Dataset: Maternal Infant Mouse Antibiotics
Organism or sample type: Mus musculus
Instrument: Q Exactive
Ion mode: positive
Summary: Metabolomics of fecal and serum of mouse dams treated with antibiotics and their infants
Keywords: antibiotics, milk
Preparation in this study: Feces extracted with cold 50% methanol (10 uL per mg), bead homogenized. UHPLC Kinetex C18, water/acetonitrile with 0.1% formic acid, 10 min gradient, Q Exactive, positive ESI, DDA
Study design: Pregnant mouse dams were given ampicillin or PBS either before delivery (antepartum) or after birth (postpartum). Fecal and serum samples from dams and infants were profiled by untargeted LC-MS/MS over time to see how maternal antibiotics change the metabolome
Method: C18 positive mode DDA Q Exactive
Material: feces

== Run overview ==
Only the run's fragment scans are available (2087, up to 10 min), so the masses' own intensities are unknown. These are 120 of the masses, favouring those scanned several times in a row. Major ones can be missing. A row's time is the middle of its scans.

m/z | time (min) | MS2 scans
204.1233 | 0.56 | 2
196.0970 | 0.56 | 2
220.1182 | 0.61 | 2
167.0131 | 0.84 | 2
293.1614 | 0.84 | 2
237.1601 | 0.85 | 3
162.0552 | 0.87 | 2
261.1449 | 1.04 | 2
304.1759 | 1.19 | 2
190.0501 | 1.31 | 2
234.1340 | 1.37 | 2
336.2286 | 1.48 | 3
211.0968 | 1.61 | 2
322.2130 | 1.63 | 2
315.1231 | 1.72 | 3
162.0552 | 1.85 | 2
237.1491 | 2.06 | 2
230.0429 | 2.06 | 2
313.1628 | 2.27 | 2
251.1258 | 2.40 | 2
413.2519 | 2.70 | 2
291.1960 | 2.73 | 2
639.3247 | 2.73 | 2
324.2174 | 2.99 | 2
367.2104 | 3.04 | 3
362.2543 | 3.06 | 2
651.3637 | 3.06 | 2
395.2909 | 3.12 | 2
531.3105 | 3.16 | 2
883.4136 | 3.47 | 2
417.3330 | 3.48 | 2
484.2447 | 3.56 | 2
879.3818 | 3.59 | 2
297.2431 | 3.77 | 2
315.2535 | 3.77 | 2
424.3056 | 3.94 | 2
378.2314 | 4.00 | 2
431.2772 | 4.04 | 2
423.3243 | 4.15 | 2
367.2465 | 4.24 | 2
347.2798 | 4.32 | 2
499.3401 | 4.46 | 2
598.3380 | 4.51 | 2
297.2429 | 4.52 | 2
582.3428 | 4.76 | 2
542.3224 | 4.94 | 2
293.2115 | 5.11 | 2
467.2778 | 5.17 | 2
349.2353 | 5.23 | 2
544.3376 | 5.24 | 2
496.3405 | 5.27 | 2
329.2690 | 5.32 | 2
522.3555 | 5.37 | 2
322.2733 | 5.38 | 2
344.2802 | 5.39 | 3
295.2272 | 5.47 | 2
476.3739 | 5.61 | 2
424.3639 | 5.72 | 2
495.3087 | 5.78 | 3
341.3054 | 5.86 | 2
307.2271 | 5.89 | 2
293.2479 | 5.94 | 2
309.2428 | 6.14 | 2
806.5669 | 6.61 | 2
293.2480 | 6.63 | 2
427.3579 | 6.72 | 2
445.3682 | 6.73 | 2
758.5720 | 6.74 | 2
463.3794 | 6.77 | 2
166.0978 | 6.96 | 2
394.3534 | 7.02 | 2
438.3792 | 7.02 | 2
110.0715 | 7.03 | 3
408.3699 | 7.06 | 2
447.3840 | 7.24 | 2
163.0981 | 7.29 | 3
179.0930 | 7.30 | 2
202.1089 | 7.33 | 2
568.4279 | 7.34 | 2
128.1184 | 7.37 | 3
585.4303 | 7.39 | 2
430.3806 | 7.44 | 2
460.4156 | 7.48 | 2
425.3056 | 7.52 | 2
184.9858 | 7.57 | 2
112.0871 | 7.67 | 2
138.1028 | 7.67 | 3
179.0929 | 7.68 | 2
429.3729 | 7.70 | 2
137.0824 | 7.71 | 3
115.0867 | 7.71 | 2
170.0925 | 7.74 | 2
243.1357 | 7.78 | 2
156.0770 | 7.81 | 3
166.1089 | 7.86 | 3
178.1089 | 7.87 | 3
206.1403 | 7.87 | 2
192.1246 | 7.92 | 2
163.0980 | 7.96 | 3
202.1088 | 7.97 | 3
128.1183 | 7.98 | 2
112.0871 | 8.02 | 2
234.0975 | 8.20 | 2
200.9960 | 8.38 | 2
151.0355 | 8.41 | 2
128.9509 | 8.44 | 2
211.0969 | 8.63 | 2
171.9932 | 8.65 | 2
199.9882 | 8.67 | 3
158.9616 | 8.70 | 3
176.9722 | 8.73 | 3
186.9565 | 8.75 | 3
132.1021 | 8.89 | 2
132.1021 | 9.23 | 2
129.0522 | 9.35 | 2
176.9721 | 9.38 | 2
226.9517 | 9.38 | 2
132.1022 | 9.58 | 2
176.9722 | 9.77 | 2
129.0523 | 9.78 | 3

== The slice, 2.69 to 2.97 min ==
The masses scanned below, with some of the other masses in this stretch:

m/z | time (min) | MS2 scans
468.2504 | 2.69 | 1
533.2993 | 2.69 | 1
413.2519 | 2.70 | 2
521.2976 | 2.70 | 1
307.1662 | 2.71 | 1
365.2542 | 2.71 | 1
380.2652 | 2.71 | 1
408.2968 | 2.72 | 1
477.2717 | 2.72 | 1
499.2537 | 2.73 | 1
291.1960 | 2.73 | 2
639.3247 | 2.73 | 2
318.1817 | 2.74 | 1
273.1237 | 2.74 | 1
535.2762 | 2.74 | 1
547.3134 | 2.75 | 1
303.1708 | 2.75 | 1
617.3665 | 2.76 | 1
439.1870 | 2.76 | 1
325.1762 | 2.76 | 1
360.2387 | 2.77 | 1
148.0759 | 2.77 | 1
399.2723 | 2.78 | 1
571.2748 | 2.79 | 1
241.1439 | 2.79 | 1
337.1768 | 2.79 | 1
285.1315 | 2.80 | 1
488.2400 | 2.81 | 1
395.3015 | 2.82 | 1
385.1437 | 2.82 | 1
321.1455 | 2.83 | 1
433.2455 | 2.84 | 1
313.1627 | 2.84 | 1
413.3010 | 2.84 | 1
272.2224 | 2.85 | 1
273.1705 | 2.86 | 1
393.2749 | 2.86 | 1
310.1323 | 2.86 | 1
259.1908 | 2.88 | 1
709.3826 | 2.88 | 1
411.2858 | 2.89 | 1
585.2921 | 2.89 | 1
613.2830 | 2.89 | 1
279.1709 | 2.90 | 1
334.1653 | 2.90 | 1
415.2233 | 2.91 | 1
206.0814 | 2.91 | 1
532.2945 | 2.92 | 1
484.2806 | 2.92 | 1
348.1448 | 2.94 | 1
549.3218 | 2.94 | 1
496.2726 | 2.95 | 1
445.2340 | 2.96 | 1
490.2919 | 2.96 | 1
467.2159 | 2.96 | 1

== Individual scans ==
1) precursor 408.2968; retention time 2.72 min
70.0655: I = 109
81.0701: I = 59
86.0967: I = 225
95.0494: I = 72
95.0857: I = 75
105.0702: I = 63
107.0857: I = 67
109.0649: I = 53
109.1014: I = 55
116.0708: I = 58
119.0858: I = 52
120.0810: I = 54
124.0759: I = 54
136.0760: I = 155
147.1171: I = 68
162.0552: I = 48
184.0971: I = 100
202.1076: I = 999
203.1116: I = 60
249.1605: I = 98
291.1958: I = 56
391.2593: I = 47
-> Fragments with one fitting formula: 147.1171 C11H15+, 136.0760 C8H10NO+, 124.0759 C7H10NO+, 120.0810 C8H10N+, 119.0858 C9H11+, 116.0708 C5H10NO2+, 109.1014 C8H13+, 109.0649 C7H9O+, 107.0857 C8H11+, 105.0702 C8H9+, 95.0857 C7H11+, 95.0494 C6H7O+, 86.0967 C5H12N+, 81.0701 C6H9+, 70.0655 C4H8N+. Tentative formulas, best first: C20H42NO7+ 0.33. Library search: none.

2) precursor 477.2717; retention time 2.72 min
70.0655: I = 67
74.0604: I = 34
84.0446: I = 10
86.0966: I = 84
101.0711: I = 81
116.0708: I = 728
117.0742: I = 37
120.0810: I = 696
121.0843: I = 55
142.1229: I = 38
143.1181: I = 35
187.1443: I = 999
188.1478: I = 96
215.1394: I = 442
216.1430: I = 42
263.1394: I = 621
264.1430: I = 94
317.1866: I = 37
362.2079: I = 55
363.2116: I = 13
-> C24H37N4O6+; most likely C24H36N4O6 as [M+H]+. No structure assigned. Likely class: Polypeptides.
Candidates for C24H36N4O6 [M+H]+, with the chance of each:
  CCC(C)C(NC(=O)C(N)C(C)O)C(=O)NC(Cc1ccccc1)C(=O)N1CCCC1C(=O)O (in silico) 0.19
  CC(C)CC(NC(=O)C(N)C(C)O)C(=O)NC(Cc1ccccc1)C(=O)N1CCCC1C(=O)O (in silico) 0.03
  something else 0.78
Peak assignments:
  362.2079 = C19H28N3O4+
  263.1394 = C14H19N2O3+
  215.1394 = C10H19N2O3+
  187.1443 = C9H19N2O2+
  120.0810 = C8H10N+
  116.0708 = C5H10NO2+
  101.0711 = C4H9N2O+
  86.0966 = C5H12N+
  70.0655 = C4H8N+

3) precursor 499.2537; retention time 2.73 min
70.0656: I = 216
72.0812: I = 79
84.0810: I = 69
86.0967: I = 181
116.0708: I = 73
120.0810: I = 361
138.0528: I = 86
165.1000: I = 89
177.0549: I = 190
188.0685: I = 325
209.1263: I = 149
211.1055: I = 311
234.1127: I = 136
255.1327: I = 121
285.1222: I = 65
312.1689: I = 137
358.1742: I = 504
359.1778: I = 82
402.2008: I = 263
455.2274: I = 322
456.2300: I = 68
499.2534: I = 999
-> Appears at about the same time as scan 2, and the two masses fit one molecule, C24H36N4O6, as [M+H]+ there and [M+Na]+ here. That would make the ion C24H36N4NaO6+.
Candidates for C24H36N4O6 [M+Na]+, with the chance of each:
  CCC(C)C(N)C(=O)NC(C(=O)NC(Cc1ccccc1)C(=O)N1CCCC1C(=O)O)C(C)O (in silico) 0.10
  CCC(C)C(NC(=O)C(N)C(C)O)C(=O)NC(Cc1ccccc1)C(=O)N1CCCC1C(=O)O (in silico) 0.04
  something else 0.86
Peak assignments:
  499.2534 = C24H36N4NaO6+ (precursor)
  455.2274 = C22H32N4NaO5+ (C2H4O lost)
  402.2008 = C19H29N3NaO5+ (C5H7NO lost)
  358.1742 = C17H25N3NaO4+
  312.1689 = C16H23N3NaO2+
  285.1222 = C14H18N2NaO3+
  255.1327 = C10H20N2NaO4+
  234.1127 = C13H16NO3+
  211.1055 = C8H16N2NaO3+
  209.1263 = C9H18N2NaO2+
  188.0685 = C9H11NNaO2+
  177.0549 = C10H9O3+
  165.1000 = C7H14N2NaO+
  138.0528 = C5H9NNaO2+
  120.0810 = C8H10N+
  116.0708 = C5H10NO2+
  86.0967 = C5H12N+
  84.0810 = C5H10N+
  72.0812 = C4H10N+
  70.0656 = C4H8N+

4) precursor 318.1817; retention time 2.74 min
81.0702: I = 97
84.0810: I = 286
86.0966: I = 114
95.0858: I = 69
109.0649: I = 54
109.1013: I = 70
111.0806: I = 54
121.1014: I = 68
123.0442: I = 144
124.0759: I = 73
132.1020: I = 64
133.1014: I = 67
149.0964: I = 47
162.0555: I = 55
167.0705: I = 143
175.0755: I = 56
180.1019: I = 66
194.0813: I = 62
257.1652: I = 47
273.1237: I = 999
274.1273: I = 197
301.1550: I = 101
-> Tentative composition C17H24N3O3+.
Peak assignments:
  301.1550 = C17H21N2O3+ (NH3 lost)
  273.1237 = C15H17N2O3+ (C2H7N lost)
  257.1652 = C16H21N2O+ (CH3NO2 lost)
  194.0813 = C10H12NO3+
  180.1019 = C10H14NO2+
  175.0755 = C11H11O2+
  167.0705 = C9H11O3+
  162.0555 = C9H8NO2+
  149.0964 = C10H13O+
  133.1014 = C10H13+
  132.1020 = C6H14NO2+
  124.0759 = C7H10NO+
  123.0442 = C7H7O2+
  111.0806 = C7H11O+
  109.1013 = C8H13+
  109.0649 = C7H9O+
  95.0858 = C7H11+
  86.0966 = C5H12N+
  84.0810 = C5H10N+
  81.0702 = C6H9+

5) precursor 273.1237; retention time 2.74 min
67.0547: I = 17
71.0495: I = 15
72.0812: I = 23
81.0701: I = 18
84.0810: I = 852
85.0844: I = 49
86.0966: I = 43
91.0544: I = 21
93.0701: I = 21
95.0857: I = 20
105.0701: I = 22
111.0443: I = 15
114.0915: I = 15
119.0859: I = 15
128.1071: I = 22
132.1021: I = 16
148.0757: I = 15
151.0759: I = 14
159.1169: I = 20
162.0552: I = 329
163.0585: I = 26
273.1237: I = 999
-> C15H17N2O3+; most likely C15H16N2O3 as [M+H]+. No structure assigned.
Peak assignments:
  273.1237 = C15H17N2O3+ (precursor)
  162.0552 = C9H8NO2+
  86.0966 = C5H12N+
  84.0810 = C5H10N+

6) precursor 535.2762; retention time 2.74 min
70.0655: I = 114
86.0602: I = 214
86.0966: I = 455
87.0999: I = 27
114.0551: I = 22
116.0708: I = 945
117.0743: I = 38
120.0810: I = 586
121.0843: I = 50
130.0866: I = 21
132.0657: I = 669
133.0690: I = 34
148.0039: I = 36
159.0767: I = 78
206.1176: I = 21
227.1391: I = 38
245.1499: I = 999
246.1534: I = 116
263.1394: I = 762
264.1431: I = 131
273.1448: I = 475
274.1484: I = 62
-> Ion formula C26H39N4O8+; adduct and structure open.
Peak assignments:
  273.1448 = C12H21N2O5+
  263.1394 = C14H19N2O3+
  245.1499 = C11H21N2O4+
  159.0767 = C6H11N2O3+
  132.0657 = C5H10NO3+
  120.0810 = C8H10N+
  116.0708 = C5H10NO2+
  86.0966 = C5H12N+
  86.0602 = C4H8NO+
  70.0655 = C4H8N+

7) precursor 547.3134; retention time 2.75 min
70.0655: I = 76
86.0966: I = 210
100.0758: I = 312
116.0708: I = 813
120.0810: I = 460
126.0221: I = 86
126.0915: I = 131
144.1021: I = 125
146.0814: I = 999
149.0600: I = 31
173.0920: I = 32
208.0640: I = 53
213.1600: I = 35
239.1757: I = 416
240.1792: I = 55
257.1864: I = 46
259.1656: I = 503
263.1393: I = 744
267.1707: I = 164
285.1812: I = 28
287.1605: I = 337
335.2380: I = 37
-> C28H43N4O7+; most likely C28H42N4O7 as [M+H]+. No structure assigned.
Peak assignments:
  287.1605 = C13H23N2O5+
  267.1707 = C14H23N2O3+
  263.1393 = C14H19N2O3+
  259.1656 = C12H23N2O4+
  257.1864 = C13H25N2O3+
  239.1757 = C13H23N2O2+
  146.0814 = C6H12NO3+
  144.1021 = C7H14NO2+
  126.0915 = C7H12NO+
  120.0810 = C8H10N+
  116.0708 = C5H10NO2+
  100.0758 = C5H10NO+
  86.0966 = C5H12N+
  70.0655 = C4H8N+

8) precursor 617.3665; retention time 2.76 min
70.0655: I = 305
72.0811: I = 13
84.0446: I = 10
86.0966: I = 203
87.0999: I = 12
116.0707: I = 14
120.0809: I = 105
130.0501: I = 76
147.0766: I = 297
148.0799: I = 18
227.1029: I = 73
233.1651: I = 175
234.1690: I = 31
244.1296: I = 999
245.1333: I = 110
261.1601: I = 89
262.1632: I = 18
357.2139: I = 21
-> Ion formula C31H49N6O7+; adduct and structure open. Likely class: Polypeptides.
Peak assignments:
  261.1601 = C15H21N2O2+
  244.1296 = C10H18N3O4+
  233.1651 = C14H21N2O+
  227.1029 = C10H15N2O4+
  147.0766 = C5H11N2O3+
  130.0501 = C5H8NO3+
  120.0809 = C8H10N+
  86.0966 = C5H12N+
  70.0655 = C4H8N+

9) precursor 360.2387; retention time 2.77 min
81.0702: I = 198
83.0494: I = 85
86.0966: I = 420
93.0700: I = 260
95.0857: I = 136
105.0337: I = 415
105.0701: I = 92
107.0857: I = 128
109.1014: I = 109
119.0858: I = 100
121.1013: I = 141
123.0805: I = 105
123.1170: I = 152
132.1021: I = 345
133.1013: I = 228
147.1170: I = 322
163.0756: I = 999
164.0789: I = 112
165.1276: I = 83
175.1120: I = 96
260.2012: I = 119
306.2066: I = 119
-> Tentative composition C18H34NO6+. This ion alone may not settle the call.
Peak assignments:
  306.2066 = C18H28NO3+ (3 H2O lost)
  260.2012 = C17H26NO+
  175.1120 = C12H15O+
  165.1276 = C11H17O+
  163.0756 = C10H11O2+
  147.1170 = C11H15+
  133.1013 = C10H13+
  132.1021 = C6H14NO2+
  123.1170 = C9H15+
  123.0805 = C8H11O+
  119.0858 = C9H11+
  109.1014 = C8H13+
  107.0857 = C8H11+
  105.0701 = C8H9+
  105.0337 = C7H5O+
  95.0857 = C7H11+
  93.0700 = C7H9+
  86.0966 = C5H12N+
  83.0494 = C5H7O+
  81.0702 = C6H9+

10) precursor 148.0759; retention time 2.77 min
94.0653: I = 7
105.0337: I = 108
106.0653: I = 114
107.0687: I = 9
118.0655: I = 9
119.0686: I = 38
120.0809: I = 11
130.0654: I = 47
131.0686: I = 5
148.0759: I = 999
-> C9H10NO+; most likely C9H9NO as [M+H]+. No structure assigned.
Candidates for C9H9NO [M+H]+, with the chance of each:
  O=C1CCc2ccccc2N1 0.49
  something else 0.51
Peak assignments:
  148.0759 = C9H10NO+ (precursor)
  130.0654 = C9H8N+ (H2O lost)
  120.0809 = C8H10N+ (CO lost)
  118.0655 = C8H8N+ (CH2O lost)
  106.0653 = C7H8N+ (C2H2O lost)
  105.0337 = C7H5O+ (C2H5N lost)
  94.0653 = C6H8N+ (C3H2O lost)

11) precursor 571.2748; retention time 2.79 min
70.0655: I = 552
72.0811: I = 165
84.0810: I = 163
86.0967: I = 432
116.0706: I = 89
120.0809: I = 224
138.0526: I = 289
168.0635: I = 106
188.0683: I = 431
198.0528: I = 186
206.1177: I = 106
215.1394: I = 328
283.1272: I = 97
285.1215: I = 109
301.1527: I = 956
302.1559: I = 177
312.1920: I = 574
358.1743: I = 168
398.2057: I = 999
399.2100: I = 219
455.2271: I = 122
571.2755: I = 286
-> C27H40N4NaO8+; most likely C27H40N4O8 as [M+Na]+. No structure assigned. Likely class: Carboxylic acids and derivatives. This ion alone may not settle the call.
Peak assignments:
  571.2755 = C27H40N4NaO8+ (precursor)
  455.2271 = C22H32N4NaO5+
  398.2057 = C20H29N3NaO4+
  358.1743 = C17H25N3NaO4+
  312.1920 = C15H26N3O4+
  301.1527 = C15H22N2NaO3+
  285.1215 = C14H18N2NaO3+
  283.1272 = C11H20N2NaO5+
  215.1394 = C10H19N2O3+
  206.1177 = C12H16NO2+
  198.0528 = C10H9NNaO2+
  188.0683 = C9H11NNaO2+
  168.0635 = C6H11NNaO3+
  138.0526 = C5H9NNaO2+
  120.0809 = C8H10N+
  116.0706 = C5H10NO2+
  86.0967 = C5H12N+
  84.0810 = C5H10N+
  72.0811 = C4H10N+
  70.0655 = C4H8N+

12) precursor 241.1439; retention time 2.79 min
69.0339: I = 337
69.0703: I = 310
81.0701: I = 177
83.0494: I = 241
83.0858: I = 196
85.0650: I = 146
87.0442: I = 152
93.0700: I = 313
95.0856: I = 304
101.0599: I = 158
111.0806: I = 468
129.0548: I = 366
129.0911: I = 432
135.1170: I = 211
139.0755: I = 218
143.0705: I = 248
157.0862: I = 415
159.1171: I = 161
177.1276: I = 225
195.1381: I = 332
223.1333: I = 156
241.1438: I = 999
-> C13H21O4+; most likely C13H20O4 as [M+H]+. No structure assigned.
Peak assignments:
  241.1438 = C13H21O4+ (precursor)
  223.1333 = C13H19O3+ (H2O lost)
  195.1381 = C12H19O2+ (CH2O2 lost)
  177.1276 = C12H17O+ (CH2O2 + H2O lost)
  159.1171 = C12H15+
  157.0862 = C8H13O3+ (C5H8O lost)
  143.0705 = C7H11O3+ (C6H10O lost)
  139.0755 = C8H11O2+
  135.1170 = C10H15+
  129.0911 = C7H13O2+
  129.0548 = C6H9O3+
  111.0806 = C7H11O+
  101.0599 = C5H9O2+
  95.0856 = C7H11+
  93.0700 = C7H9+
  87.0442 = C4H7O2+
  85.0650 = C5H9O+
  83.0858 = C6H11+
  83.0494 = C5H7O+
  81.0701 = C6H9+
  69.0703 = C5H9+
  69.0339 = C4H5O+

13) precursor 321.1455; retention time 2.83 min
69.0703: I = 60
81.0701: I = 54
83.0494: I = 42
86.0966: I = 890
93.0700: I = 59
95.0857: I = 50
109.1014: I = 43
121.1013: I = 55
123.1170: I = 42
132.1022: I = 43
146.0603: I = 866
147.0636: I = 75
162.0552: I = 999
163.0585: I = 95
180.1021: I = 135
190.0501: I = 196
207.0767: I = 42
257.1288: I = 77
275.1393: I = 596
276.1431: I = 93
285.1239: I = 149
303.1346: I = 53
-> C16H21N2O5+; most likely C16H20N2O5 as [M+H]+. No structure assigned. Likely class: Carboxylic acids and derivatives.
Peak assignments:
  303.1346 = C16H19N2O4+ (H2O lost)
  285.1239 = C16H17N2O3+ (2 H2O lost)
  275.1393 = C15H19N2O3+ (CH2O2 lost)
  257.1288 = C15H17N2O2+ (CH2O2 + H2O lost)
  207.0767 = C10H11N2O3+
  190.0501 = C10H8NO3+
  180.1021 = C10H14NO2+
  162.0552 = C9H8NO2+
  146.0603 = C9H8NO+
  132.1022 = C6H14NO2+
  123.1170 = C9H15+
  109.1014 = C8H13+
  95.0857 = C7H11+
  93.0700 = C7H9+
  86.0966 = C5H12N+
  83.0494 = C5H7O+
  81.0701 = C6H9+
  69.0703 = C5H9+

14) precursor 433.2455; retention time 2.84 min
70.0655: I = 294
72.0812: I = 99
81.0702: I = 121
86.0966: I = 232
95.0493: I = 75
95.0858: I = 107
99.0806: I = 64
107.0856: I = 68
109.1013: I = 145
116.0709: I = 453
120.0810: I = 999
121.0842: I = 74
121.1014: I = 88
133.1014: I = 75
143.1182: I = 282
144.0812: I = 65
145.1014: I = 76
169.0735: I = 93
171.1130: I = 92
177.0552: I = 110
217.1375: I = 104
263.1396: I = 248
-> C22H33N4O5+; most likely C22H32N4O5 as [M+H]+. No structure assigned. A better scan would help confirm this.
Candidates for C22H32N4O5 [M+H]+, with the chance of each:
  CC(N)C(=O)NC(C(=O)NC(Cc1ccccc1)C(=O)N1CCCC1C(=O)O)C(C)C (in silico) 0.13
  something else 0.87
Peak assignments:
  263.1396 = C14H19N2O3+
  177.0552 = C10H9O3+
  171.1130 = C8H15N2O2+
  145.1014 = C11H13+
  144.0812 = C10H10N+
  143.1182 = C7H15N2O+
  133.1014 = C10H13+
  120.0810 = C8H10N+
  116.0709 = C5H10NO2+
  109.1013 = C8H13+
  107.0856 = C8H11+
  99.0806 = C6H11O+
  95.0858 = C7H11+
  95.0493 = C6H7O+
  86.0966 = C5H12N+
  81.0702 = C6H9+
  72.0812 = C4H10N+
  70.0655 = C4H8N+

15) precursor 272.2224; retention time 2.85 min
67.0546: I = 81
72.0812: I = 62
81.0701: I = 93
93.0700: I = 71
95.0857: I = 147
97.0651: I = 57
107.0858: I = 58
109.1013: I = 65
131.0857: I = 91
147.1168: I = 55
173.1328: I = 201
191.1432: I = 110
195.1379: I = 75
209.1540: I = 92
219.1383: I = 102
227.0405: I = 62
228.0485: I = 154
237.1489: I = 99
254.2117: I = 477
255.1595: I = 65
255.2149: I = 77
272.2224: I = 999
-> C15H30NO3+; most likely C15H29NO3 as [M+H]+. No structure assigned.
Candidates for C15H29NO3 [M+H]+, with the chance of each:
  COC(=O)CCCCCCCC1CCC(O)C(C)N1 0.40
  something else 0.60
Peak assignments:
  272.2224 = C15H30NO3+ (precursor)
  254.2117 = C15H28NO2+ (H2O lost)
  209.1540 = C13H21O2+
  195.1379 = C12H19O2+
  191.1432 = C13H19O+
  173.1328 = C13H17+
  147.1168 = C11H15+
  131.0857 = C10H11+
  109.1013 = C8H13+
  107.0858 = C8H11+
  97.0651 = C6H9O+
  95.0857 = C7H11+
  93.0700 = C7H9+
  81.0701 = C6H9+
  72.0812 = C4H10N+
  67.0546 = C5H7+

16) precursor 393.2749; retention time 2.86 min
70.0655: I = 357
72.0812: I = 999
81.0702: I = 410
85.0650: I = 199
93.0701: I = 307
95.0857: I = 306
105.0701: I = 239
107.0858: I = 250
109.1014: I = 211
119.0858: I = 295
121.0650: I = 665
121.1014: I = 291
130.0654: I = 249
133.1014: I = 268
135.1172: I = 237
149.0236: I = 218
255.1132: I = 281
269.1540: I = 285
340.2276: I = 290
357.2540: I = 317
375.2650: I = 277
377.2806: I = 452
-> Tentative composition C22H37N2O4+.
Peak assignments:
  375.2650 = C22H35N2O3+ (H2O lost)
  357.2540 = C22H33N2O2+ (2 H2O lost)
  340.2276 = C22H30NO2+ (2 H2O + NH3 lost)
  149.0236 = C8H5O3+
  135.1172 = C10H15+
  133.1014 = C10H13+
  130.0654 = C9H8N+
  121.0650 = C8H9O+
  119.0858 = C9H11+
  109.1014 = C8H13+
  107.0858 = C8H11+
  105.0701 = C8H9+
  95.0857 = C7H11+
  93.0701 = C7H9+
  85.0650 = C5H9O+
  81.0702 = C6H9+
  72.0812 = C4H10N+
  70.0655 = C4H8N+

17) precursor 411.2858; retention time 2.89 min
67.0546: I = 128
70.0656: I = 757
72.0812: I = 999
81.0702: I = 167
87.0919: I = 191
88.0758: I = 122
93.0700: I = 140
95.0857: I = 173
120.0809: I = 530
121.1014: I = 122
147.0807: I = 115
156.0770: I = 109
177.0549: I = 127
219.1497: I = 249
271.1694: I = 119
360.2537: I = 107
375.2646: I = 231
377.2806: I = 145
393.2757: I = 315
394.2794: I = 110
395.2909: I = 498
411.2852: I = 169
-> Tentative composition C22H39N2O5+. This ion alone may not settle the call.
Peak assignments:
  411.2852 = C22H39N2O5+ (precursor)
  393.2757 = C22H37N2O4+ (H2O lost)
  375.2646 = C22H35N2O3+ (2 H2O lost)
  219.1497 = C13H19N2O+
  177.0549 = C10H9O3+
  147.0807 = C10H11O+
  120.0809 = C8H10N+
  95.0857 = C7H11+
  93.0700 = C7H9+
  88.0758 = C4H10NO+
  87.0919 = C4H11N2+
  81.0702 = C6H9+
  72.0812 = C4H10N+
  70.0656 = C4H8N+
  67.0546 = C5H7+

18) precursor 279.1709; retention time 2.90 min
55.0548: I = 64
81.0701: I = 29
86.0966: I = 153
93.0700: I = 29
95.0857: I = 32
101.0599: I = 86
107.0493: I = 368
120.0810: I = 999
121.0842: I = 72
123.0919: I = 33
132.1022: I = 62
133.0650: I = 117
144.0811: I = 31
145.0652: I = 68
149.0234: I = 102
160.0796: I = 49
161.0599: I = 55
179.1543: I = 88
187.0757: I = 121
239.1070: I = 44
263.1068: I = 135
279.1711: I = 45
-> C15H23N2O3+; most likely C15H22N2O3 as [M+H]+. No structure assigned. Likely class: Carboxylic acids and derivatives.
Peak assignments:
  279.1711 = C15H23N2O3+ (precursor)
  187.0757 = C12H11O2+
  179.1543 = C11H19N2+
  161.0599 = C10H9O2+
  149.0234 = C8H5O3+
  145.0652 = C10H9O+
  133.0650 = C9H9O+
  132.1022 = C6H14NO2+
  120.0810 = C8H10N+
  107.0493 = C7H7O+
  101.0599 = C5H9O2+
  86.0966 = C5H12N+
  55.0548 = C4H7+

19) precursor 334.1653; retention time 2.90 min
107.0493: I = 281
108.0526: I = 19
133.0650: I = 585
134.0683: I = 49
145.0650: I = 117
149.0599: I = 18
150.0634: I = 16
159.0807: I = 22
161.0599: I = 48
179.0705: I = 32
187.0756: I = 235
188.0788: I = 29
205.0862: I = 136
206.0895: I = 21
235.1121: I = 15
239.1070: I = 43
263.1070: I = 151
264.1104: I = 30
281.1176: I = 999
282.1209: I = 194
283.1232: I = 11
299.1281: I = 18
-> C18H24NO5+; most likely C18H20O5 as [M+NH4]+. No structure assigned.
Peak assignments:
  281.1176 = C18H17O3+ (2 H2O + NH3 lost)
  263.1070 = C18H15O2+
  239.1070 = C16H15O2+
  205.0862 = C12H13O3+
  187.0756 = C12H11O2+
  161.0599 = C10H9O2+
  145.0650 = C10H9O+
  133.0650 = C9H9O+
  107.0493 = C7H7O+

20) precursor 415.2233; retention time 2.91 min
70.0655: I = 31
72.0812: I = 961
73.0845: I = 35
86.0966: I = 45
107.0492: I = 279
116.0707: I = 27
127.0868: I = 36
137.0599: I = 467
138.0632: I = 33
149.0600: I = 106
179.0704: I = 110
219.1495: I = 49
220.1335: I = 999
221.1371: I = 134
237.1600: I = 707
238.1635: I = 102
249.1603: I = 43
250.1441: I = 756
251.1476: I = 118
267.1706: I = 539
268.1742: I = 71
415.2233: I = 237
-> C23H31N2O5+; most likely C23H30N2O5 as [M+H]+. No structure assigned. Likely class: Phenols.
Candidates for C23H30N2O5 [M+H]+, with the chance of each:
  COc1cc(CCC(=O)NCCCCNC(=O)CCc2ccc(O)cc2)ccc1O (in silico) 0.21
  something else 0.79
Peak assignments:
  415.2233 = C23H31N2O5+ (precursor)
  267.1706 = C14H23N2O3+
  250.1441 = C14H20NO3+
  249.1603 = C14H21N2O2+
  237.1600 = C13H21N2O2+
  220.1335 = C13H18NO2+
  219.1495 = C13H19N2O+
  179.0704 = C10H11O3+
  149.0600 = C9H9O2+
  137.0599 = C8H9O2+
  107.0492 = C7H7O+
  86.0966 = C5H12N+
  72.0812 = C4H10N+

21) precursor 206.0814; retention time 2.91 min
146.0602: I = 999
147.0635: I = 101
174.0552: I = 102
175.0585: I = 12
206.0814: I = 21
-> C11H12NO3+; most likely C11H11NO3 as [M+H]+. No structure assigned.
Candidates for C11H11NO3 [M+H]+, with the chance of each:
  Methyl oxindole-3-acetate, COC(=O)CC1C(=O)Nc2ccccc21 0.40
  something else 0.60
Peak assignments:
  206.0814 = C11H12NO3+ (precursor)
  174.0552 = C10H8NO2+ (CH4O lost)
  146.0602 = C9H8NO+ (C2H4O2 lost)

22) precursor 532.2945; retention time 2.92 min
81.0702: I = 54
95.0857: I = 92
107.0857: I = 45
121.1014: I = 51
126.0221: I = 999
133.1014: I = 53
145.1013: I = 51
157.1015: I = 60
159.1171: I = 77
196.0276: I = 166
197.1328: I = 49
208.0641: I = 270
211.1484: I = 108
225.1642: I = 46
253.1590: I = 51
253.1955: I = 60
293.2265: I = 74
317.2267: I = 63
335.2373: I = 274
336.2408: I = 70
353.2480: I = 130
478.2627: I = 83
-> C26H46NO8S+; most likely C26H45NO8S as [M+H]+. No structure assigned. Likely class: Steroids and steroid derivatives.
Candidates for C26H45NO8S [M+H]+, with the chance of each:
  CC(CCC(=O)NCCS(=O)(=O)O)C1CCC2(O)C3C(O)CC4CC(O)CC(O)C4(C)C3CCC12C 0.04
  CC(CCC(=O)NCCS(=O)(=O)O)C1CCC2C3C(O)C(O)C4CC(O)CCC4(C)C3CC(O)C12C (in silico) 0.03
  CC(CCC(=O)NCCS(=O)(=O)O)C1C(O)CC2C3C(O)C(O)C4CC(O)CCC4(C)C3CCC21C (in silico) 0.03
  something else 0.90
Peak assignments:
  478.2627 = C26H40NO5S+ (3 H2O lost)
  353.2480 = C24H33O2+
  335.2373 = C24H31O+
  317.2267 = C24H29+
  253.1955 = C19H25+
  253.1590 = C18H21O+
  225.1642 = C17H21+
  211.1484 = C16H19+
  208.0641 = C7H14NO4S+
  197.1328 = C15H17+
  196.0276 = C5H10NO5S+
  159.1171 = C12H15+
  157.1015 = C12H13+
  145.1013 = C11H13+
  133.1014 = C10H13+
  126.0221 = C2H8NO3S+
  107.0857 = C8H11+
  95.0857 = C7H11+
  81.0702 = C6H9+

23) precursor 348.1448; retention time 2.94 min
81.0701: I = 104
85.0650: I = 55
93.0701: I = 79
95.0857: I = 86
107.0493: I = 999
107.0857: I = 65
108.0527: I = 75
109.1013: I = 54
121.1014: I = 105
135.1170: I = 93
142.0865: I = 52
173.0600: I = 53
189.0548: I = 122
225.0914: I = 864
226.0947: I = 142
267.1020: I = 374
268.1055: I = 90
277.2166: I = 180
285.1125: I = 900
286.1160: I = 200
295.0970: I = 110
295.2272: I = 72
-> C18H22NO6+; most likely C18H18O6 as [M+NH4]+. No structure assigned.
Peak assignments:
  295.0970 = C18H15O4+ (2 H2O + NH3 lost)
  285.1125 = C17H17O4+ (CH5NO2 lost)
  267.1020 = C17H15O3+
  225.0914 = C15H13O2+
  189.0548 = C11H9O3+
  173.0600 = C11H9O2+
  135.1170 = C10H15+
  109.1013 = C8H13+
  107.0857 = C8H11+
  107.0493 = C7H7O+
  95.0857 = C7H11+
  93.0701 = C7H9+
  85.0650 = C5H9O+
  81.0701 = C6H9+

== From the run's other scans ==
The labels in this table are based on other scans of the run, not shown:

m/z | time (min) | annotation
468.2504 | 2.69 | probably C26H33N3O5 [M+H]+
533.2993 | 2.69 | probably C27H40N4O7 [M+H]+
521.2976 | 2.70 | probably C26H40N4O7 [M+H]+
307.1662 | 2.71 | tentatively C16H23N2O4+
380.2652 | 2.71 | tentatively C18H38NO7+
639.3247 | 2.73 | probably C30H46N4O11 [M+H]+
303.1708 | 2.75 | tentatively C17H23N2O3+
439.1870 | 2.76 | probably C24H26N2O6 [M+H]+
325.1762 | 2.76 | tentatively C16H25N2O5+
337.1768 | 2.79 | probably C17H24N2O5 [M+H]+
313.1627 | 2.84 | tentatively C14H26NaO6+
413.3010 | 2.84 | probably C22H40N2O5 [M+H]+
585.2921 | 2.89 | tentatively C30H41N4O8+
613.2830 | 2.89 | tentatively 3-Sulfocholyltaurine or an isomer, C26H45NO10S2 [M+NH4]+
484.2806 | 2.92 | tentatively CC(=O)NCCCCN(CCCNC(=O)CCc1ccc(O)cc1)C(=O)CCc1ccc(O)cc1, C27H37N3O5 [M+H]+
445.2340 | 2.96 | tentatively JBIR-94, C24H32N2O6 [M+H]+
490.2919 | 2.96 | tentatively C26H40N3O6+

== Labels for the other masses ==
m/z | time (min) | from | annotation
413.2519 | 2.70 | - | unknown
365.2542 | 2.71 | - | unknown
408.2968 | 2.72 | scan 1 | unknown
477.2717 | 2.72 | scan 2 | probably C24H36N4O6 [M+H]+
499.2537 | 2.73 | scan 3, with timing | probably [M+Na]+ of the molecule that gives 477.2717 (C24H36N4O6)
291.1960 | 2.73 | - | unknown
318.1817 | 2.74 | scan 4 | tentatively C17H24N3O3+
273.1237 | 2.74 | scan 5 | probably C15H16N2O3 [M+H]+
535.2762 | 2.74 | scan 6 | C26H39N4O8+
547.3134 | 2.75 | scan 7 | probably C28H42N4O7 [M+H]+
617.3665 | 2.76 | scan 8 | C31H49N6O7+
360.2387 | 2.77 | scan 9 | tentatively C18H34NO6+
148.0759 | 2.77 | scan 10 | probably C9H9NO [M+H]+
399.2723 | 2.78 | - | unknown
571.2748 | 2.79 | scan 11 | probably C27H40N4O8 [M+Na]+
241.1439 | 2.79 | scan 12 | probably C13H20O4 [M+H]+
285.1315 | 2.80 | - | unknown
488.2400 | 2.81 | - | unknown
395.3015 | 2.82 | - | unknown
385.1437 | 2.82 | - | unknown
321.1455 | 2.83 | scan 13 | probably C16H20N2O5 [M+H]+
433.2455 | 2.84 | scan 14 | probably C22H32N4O5 [M+H]+
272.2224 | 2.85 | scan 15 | probably C15H29NO3 [M+H]+
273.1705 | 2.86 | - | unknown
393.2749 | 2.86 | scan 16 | tentatively C22H37N2O4+
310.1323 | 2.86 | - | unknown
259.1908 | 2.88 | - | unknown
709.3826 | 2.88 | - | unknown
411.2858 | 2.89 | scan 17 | tentatively C22H39N2O5+
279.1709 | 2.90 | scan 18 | probably C15H22N2O3 [M+H]+
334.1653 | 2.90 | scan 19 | probably C18H20O5 [M+NH4]+
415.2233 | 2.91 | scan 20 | probably C23H30N2O5 [M+H]+
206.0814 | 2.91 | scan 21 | probably C11H11NO3 [M+H]+
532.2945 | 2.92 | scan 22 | probably C26H45NO8S [M+H]+
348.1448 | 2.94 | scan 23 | probably C18H18O6 [M+NH4]+
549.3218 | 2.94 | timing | probably [M+NH4]+ of the molecule that gives 532.2945 (C26H45NO8S)
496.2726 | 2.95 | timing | probably [M+H-2H2O]+ of the molecule that gives 532.2945 (C26H45NO8S)
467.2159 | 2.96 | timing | probably [M+Na]+ of the molecule that gives 445.2340 (tentatively JBIR-94)

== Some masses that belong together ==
- At 2.72 min, 2 masses probably come from one molecule, C24H36N4O6: 477.2717 [M+H]+ and 499.2537 [M+Na]+.
- At 2.92 min, 3 masses probably come from one molecule, C26H45NO8S: 532.2945 [M+H]+, 549.3218 [M+NH4]+ and 496.2726 [M+H-2H2O]+.
- At 2.96 min, 2 masses probably come from one molecule, tentatively JBIR-94 (C24H32N2O6): 445.2340 [M+H]+ and 467.2159 [M+Na]+.